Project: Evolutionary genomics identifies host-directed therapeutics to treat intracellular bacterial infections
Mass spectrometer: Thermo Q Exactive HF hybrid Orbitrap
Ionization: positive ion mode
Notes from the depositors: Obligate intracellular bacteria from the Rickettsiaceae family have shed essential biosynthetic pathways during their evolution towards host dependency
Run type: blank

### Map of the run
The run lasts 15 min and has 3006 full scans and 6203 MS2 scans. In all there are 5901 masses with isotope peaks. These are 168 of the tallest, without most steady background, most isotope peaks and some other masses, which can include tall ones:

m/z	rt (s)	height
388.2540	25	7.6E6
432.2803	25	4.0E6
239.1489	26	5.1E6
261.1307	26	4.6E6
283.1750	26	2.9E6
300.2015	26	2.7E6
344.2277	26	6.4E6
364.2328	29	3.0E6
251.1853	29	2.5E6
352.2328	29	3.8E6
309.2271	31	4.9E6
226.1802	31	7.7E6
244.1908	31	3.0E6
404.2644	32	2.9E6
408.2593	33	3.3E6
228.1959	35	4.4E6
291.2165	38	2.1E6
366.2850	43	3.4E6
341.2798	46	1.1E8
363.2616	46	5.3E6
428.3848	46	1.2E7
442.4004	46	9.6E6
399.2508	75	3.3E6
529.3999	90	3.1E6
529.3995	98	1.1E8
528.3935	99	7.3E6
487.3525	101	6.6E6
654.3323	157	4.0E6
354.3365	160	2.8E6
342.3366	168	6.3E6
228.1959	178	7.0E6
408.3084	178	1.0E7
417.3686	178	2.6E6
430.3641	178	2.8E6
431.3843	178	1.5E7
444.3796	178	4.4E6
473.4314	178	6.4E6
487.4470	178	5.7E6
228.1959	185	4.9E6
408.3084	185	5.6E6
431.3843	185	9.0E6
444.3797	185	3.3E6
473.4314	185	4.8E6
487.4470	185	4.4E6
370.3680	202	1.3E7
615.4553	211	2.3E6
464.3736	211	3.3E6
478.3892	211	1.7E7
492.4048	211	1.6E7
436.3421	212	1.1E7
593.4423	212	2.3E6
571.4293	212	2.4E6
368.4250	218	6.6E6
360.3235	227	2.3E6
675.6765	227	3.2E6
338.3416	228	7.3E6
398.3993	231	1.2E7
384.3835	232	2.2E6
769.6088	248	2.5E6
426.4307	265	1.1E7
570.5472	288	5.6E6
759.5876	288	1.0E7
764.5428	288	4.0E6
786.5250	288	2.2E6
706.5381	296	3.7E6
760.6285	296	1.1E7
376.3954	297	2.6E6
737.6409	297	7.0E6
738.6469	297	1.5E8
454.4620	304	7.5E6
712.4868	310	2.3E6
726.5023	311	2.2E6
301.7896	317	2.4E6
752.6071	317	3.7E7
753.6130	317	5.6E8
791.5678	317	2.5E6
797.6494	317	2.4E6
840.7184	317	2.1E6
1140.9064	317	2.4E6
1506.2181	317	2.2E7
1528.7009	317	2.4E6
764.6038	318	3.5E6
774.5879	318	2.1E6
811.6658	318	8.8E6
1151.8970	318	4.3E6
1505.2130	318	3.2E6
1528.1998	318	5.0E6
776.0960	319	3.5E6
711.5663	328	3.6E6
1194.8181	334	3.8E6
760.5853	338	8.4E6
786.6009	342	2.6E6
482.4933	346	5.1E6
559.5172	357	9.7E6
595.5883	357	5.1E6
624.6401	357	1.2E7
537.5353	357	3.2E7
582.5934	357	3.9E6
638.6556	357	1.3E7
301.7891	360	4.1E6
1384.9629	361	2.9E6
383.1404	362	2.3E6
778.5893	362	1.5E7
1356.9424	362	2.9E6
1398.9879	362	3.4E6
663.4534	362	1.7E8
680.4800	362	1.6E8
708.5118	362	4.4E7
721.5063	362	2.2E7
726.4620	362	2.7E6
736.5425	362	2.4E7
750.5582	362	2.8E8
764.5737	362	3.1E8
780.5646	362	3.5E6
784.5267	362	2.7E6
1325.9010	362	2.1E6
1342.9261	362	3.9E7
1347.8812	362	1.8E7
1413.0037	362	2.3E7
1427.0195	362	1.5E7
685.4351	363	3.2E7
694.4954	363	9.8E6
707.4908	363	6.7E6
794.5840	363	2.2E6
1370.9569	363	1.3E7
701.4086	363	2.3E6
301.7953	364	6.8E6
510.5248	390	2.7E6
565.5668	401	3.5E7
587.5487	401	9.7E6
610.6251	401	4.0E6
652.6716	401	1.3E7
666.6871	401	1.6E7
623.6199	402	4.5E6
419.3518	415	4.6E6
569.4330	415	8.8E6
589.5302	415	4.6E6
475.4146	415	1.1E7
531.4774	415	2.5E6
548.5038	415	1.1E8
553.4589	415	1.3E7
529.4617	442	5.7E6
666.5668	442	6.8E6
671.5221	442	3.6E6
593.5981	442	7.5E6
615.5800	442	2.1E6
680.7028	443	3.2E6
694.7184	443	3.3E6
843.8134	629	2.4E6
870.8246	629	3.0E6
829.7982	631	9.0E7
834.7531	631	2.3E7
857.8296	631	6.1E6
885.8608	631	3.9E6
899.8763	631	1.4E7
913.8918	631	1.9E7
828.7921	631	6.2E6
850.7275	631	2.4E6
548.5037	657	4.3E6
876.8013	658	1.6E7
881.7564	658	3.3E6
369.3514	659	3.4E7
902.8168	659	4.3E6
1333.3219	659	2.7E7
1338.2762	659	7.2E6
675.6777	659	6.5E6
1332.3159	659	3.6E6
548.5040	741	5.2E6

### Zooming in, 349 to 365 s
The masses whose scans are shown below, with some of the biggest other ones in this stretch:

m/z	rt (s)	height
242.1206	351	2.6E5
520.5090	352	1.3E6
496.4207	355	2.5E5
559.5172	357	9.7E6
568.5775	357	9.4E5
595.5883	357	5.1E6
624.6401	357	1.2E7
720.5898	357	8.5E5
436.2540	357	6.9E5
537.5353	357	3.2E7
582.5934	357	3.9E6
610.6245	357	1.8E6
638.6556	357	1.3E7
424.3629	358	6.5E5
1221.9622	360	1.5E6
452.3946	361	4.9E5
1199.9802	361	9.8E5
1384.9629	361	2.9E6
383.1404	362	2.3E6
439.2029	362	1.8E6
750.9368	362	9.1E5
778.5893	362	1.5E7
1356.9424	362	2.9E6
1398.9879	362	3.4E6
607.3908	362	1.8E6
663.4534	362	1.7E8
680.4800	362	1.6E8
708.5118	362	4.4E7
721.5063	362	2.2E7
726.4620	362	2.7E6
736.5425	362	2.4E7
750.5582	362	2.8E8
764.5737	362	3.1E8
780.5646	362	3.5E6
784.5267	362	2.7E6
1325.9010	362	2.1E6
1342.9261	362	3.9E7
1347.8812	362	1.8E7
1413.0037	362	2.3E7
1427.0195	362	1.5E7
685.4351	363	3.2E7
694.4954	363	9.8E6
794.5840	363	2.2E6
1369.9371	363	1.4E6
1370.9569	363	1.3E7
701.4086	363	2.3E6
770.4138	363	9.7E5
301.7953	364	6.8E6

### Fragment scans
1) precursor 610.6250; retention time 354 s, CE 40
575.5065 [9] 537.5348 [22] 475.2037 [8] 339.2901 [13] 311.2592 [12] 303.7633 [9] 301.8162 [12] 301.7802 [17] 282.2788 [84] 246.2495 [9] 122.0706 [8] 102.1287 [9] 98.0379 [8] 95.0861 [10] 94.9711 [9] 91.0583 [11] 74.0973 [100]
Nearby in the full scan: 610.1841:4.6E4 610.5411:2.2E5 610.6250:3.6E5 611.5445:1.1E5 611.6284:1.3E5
Fragments with one fitting formula: 102.1287 C6H16N+, 95.0861 C7H11+, 74.0973 C4H12N+.

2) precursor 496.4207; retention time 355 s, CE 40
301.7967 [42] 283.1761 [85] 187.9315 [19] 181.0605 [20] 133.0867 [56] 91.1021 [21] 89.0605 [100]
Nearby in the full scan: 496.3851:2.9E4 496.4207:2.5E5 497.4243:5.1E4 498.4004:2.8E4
C26H58NO7+; most likely C26H54O7 as [M+NH4]+. No structure assigned.
Annotated peaks: 283.1761 C12H27O7+

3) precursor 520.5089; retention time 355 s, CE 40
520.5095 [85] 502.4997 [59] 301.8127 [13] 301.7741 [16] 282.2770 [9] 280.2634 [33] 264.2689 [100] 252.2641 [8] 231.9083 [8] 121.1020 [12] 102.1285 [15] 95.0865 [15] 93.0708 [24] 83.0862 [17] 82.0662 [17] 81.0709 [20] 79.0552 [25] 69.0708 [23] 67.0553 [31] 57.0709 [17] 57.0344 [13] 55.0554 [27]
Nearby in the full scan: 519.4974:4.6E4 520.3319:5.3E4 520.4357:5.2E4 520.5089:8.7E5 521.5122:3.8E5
Composition C34H66NO2+; not identified further.
Annotated peaks: 55.0554 C4H7+; 57.0344 C3H5O+; 57.0709 C4H9+; 67.0553 C5H7+; 69.0708 C5H9+; 79.0552 C6H7+; 81.0709 C6H9+; 82.0662 C5H8N+; 83.0862 C6H11+; 93.0708 C7H9+; 95.0865 C7H11+; 102.1285 C6H16N+; 121.1020 C9H13+; 520.5095 precursor

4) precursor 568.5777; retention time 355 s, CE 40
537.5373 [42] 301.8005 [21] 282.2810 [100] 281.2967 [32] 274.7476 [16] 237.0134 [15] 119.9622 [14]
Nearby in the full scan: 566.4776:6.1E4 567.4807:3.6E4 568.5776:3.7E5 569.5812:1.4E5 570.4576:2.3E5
Tentative formulas, best first: C35H74N3O2+ 0.37.

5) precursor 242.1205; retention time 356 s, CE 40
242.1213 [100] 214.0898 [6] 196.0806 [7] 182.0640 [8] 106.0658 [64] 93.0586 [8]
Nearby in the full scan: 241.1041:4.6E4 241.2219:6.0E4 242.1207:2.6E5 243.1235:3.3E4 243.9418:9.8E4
C12H20NO2S+; most likely C12H19NO2S as [M+H]+. No structure assigned. A better scan would help confirm this.
Annotated peaks: 93.0586 C6H7N+•; 106.0658 C7H8N+; 182.0640 C9H12NOS+; 196.0806 C10H14NOS+; 242.1213 precursor

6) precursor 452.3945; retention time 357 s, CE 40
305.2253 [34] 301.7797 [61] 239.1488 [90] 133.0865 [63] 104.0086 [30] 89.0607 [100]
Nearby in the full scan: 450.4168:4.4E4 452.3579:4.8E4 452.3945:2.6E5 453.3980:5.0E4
Best ion formula, uncertain: C24H54NO6+. This spectrum alone may not be enough to confirm it.

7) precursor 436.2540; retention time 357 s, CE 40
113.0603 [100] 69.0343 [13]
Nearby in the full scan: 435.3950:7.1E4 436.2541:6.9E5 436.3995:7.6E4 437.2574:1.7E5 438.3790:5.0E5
[M+NH4]+ of C20H34O9; best candidate, uncertain: C=C(C)C(=O)OCCOCCOCCOCCOCCOCCOC(=O)C(=C)C. Likely class: Carboxylic acids and derivatives.
Ranked candidates for C20H34O9 [M+NH4]+: C=C(C)C(=O)OCCOCCOCCOCCOCCOCCOC(=O)C(=C)C 0.68; other 0.32
Annotated peaks: 69.0343 C4H5O+; 113.0603 C6H9O2+

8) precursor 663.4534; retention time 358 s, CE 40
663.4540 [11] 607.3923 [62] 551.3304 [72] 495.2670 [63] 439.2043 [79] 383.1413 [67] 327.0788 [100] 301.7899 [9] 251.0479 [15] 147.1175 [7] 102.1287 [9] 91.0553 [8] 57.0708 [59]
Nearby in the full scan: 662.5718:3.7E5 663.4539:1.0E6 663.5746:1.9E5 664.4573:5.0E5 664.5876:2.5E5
Fragments with one fitting formula: 147.1175 C11H15+, 102.1287 C6H16N+.

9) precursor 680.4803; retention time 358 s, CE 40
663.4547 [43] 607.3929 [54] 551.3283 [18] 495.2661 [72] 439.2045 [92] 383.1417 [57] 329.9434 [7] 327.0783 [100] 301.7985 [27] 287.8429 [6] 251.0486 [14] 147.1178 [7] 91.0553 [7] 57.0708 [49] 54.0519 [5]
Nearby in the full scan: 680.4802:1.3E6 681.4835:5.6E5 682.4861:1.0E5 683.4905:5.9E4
Best ion formula, uncertain: C42H67NO4P+.

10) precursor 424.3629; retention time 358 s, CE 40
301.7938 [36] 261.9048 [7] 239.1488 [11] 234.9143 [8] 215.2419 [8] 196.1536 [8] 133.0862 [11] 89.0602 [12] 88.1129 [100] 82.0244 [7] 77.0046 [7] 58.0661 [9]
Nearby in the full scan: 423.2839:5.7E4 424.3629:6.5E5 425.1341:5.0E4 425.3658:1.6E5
Best ion formula, uncertain: C22H50NO6+. Likely class: Organooxygen compounds. A better scan would help confirm this.

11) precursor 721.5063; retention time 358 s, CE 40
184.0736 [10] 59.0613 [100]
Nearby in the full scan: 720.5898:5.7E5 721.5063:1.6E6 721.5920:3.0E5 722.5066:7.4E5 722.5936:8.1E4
Best ion formula, uncertain: C44H70N2O4P+. This ion alone may not settle the call.
Annotated peaks: 59.0613 C2H7N2+; 184.0736 C5H15NO4P+

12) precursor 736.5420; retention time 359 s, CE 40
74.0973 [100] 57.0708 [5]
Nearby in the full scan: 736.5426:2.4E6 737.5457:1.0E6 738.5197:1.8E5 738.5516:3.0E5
Tentative formulas, best first: C48H70N3O3+ 0.13. Fragments with one fitting formula: 74.0973 C4H12N+.

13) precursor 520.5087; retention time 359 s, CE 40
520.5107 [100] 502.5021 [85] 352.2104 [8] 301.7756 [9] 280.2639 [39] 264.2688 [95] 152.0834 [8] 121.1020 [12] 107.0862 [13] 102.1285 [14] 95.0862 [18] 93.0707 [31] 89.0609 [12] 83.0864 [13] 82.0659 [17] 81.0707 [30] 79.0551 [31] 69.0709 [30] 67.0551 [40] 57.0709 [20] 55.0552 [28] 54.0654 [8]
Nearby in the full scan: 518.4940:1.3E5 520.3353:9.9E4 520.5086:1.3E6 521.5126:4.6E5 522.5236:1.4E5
Composition C34H66NO2+; not identified further.
Annotated peaks: 55.0552 C4H7+; 57.0709 C4H9+; 67.0551 C5H7+; 69.0709 C5H9+; 79.0551 C6H7+; 81.0707 C6H9+; 82.0659 C5H8N+; 83.0864 C6H11+; 93.0707 C7H9+; 95.0862 C7H11+; 102.1285 C6H16N+; 107.0862 C8H11+; 121.1020 C9H13+; 502.5021 C34H64NO+; 520.5107 precursor

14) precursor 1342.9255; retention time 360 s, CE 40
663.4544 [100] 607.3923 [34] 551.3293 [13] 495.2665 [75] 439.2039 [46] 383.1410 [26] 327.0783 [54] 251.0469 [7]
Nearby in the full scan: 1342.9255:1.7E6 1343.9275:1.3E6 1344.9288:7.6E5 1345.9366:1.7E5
Comes out with scan 9, and the two masses fit one molecule, C42H63O4P, as [M+NH4]+ there and [2M+NH4]+ here. So this ion is probably C84H130NO8P2+.
Annotated peaks: 251.0469 C5H17O7P2+; 327.0783 C11H21O7P2+; 383.1410 C15H29O7P2+; 439.2039 C19H37O7P2+; 495.2665 C23H45O7P2+

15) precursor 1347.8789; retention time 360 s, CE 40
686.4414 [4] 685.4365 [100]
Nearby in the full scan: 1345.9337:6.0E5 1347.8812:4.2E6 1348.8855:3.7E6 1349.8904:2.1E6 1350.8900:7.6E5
Elutes with scan 9, and together they fit one molecule, C42H63O4P, as [M+NH4]+ there and [2M+Na]+ here. That would make the ion C84H126NaO8P2+.

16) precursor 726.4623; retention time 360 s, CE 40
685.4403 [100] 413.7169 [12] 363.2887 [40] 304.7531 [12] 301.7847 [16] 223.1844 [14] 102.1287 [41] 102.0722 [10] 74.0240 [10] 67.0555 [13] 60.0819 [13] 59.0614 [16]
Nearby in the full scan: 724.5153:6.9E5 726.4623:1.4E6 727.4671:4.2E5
Fragments with one fitting formula: 102.1287 C6H16N+, 74.0240 C2H4NO2+.

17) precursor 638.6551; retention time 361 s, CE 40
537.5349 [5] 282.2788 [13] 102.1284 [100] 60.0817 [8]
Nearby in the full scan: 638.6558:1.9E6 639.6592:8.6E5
Tentative formulas, best first: C40H84N3O2+ 0.21. Fragments with one fitting formula: 102.1284 C6H16N+.

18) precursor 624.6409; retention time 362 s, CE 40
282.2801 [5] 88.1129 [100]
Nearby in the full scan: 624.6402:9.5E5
Tentative formulas, best first: C39H82N3O2+ 0.33. Fragments with one fitting formula: 88.1129 C5H14N+.

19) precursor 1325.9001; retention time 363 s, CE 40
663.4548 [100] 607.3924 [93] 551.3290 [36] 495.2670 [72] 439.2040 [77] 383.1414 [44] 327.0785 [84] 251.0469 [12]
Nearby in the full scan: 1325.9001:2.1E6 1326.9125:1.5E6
Comes out with scan 9, and together they fit one molecule, C42H63O4P, as [M+NH4]+ there and [2M+H]+ here. That would make the ion C84H127O8P2+.
Annotated peaks: 251.0469 C5H17O7P2+; 327.0785 C11H21O7P2+; 383.1414 C15H29O7P2+; 439.2040 C19H37O7P2+; 495.2670 C23H45O7P2+

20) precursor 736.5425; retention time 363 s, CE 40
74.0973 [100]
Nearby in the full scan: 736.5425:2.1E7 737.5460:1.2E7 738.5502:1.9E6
Tentative formulas, best first: C39H80NO7P2+ 0.09. Fragments with one fitting formula: 74.0973 C4H12N+.

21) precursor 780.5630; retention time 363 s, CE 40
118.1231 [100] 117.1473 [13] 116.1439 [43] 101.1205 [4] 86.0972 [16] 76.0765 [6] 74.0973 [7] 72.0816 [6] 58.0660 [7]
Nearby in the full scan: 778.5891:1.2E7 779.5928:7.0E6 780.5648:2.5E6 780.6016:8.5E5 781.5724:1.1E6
Fragments with one fitting formula: 118.1231 C6H16NO+, 116.1439 C7H18N+, 86.0972 C5H12N+, 76.0765 C3H10NO+, 74.0973 C4H12N+, 72.0816 C4H10N+. Commonly read as 86.0972 (leucine or isoleucine immonium), though other structures fit.

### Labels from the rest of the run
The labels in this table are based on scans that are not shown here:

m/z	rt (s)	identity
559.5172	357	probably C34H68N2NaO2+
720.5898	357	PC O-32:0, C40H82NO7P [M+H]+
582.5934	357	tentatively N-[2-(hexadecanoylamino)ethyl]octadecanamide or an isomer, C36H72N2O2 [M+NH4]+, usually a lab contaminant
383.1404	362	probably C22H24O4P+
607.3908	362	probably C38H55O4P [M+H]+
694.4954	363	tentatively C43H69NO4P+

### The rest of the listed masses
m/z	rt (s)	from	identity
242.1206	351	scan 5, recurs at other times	probably C12H19NO2S [M+H]+ (perhaps background, or a peak's tail)
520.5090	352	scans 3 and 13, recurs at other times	C34H66NO2+ (perhaps background, or a peak's tail)
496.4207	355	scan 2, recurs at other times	probably C26H54O7 [M+NH4]+ (perhaps background, or a peak's tail)
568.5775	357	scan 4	unassigned
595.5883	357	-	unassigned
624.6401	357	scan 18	unassigned
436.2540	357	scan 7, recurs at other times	tentatively C=C(C)C(=O)OCCOCCOCCOCCOCCOCCOC(=O)C(=C)C, C20H34O9 [M+NH4]+, usually a lab contaminant (perhaps background, or a peak's tail)
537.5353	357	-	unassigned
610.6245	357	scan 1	unassigned
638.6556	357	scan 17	unassigned
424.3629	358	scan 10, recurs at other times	tentatively C22H50NO6+ (perhaps background, or a peak's tail)
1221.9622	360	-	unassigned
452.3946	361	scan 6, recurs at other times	tentatively C24H54NO6+ (perhaps background, or a peak's tail)
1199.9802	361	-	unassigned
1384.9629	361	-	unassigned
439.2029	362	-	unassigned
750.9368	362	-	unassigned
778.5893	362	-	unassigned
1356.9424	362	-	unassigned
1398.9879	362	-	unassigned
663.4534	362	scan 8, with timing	probably [M+H]+ of the molecule that gives 680.4800 (tentatively C42H63O4P)
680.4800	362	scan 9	tentatively C42H67NO4P+, which with 663.4534, 685.4351, 701.4086, 1325.9010, 1347.8812 and 1342.9261 fits [M+NH4]+ of C42H63O4P
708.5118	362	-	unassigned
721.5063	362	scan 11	tentatively C44H70N2O4P+
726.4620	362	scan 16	unassigned
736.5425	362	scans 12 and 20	unassigned
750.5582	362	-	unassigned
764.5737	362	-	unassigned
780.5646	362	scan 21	unassigned
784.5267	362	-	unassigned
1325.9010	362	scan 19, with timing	probably [2M+H]+ of the molecule that gives 680.4800 (tentatively C42H63O4P)
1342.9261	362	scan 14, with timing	probably [2M+NH4]+ of the molecule that gives 680.4800 (tentatively C42H63O4P)
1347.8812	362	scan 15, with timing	probably [2M+Na]+ of the molecule that gives 680.4800 (tentatively C42H63O4P)
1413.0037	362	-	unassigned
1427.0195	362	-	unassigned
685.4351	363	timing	probably [M+Na]+ of the molecule that gives 680.4800 (tentatively C42H63O4P)
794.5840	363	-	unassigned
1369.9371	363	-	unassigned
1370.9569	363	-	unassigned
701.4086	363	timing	probably [M+K]+ of the molecule that gives 680.4800 (tentatively C42H63O4P)
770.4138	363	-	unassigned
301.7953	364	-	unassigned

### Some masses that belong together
- At 362 s, 7 masses probably come from one molecule, C42H63O4P: 680.4800 [M+NH4]+, 663.4534 [M+H]+, 685.4351 [M+Na]+, 701.4086 [M+K]+, 1325.9010 [2M+H]+, 1347.8812 [2M+Na]+ and 1342.9261 [2M+NH4]+.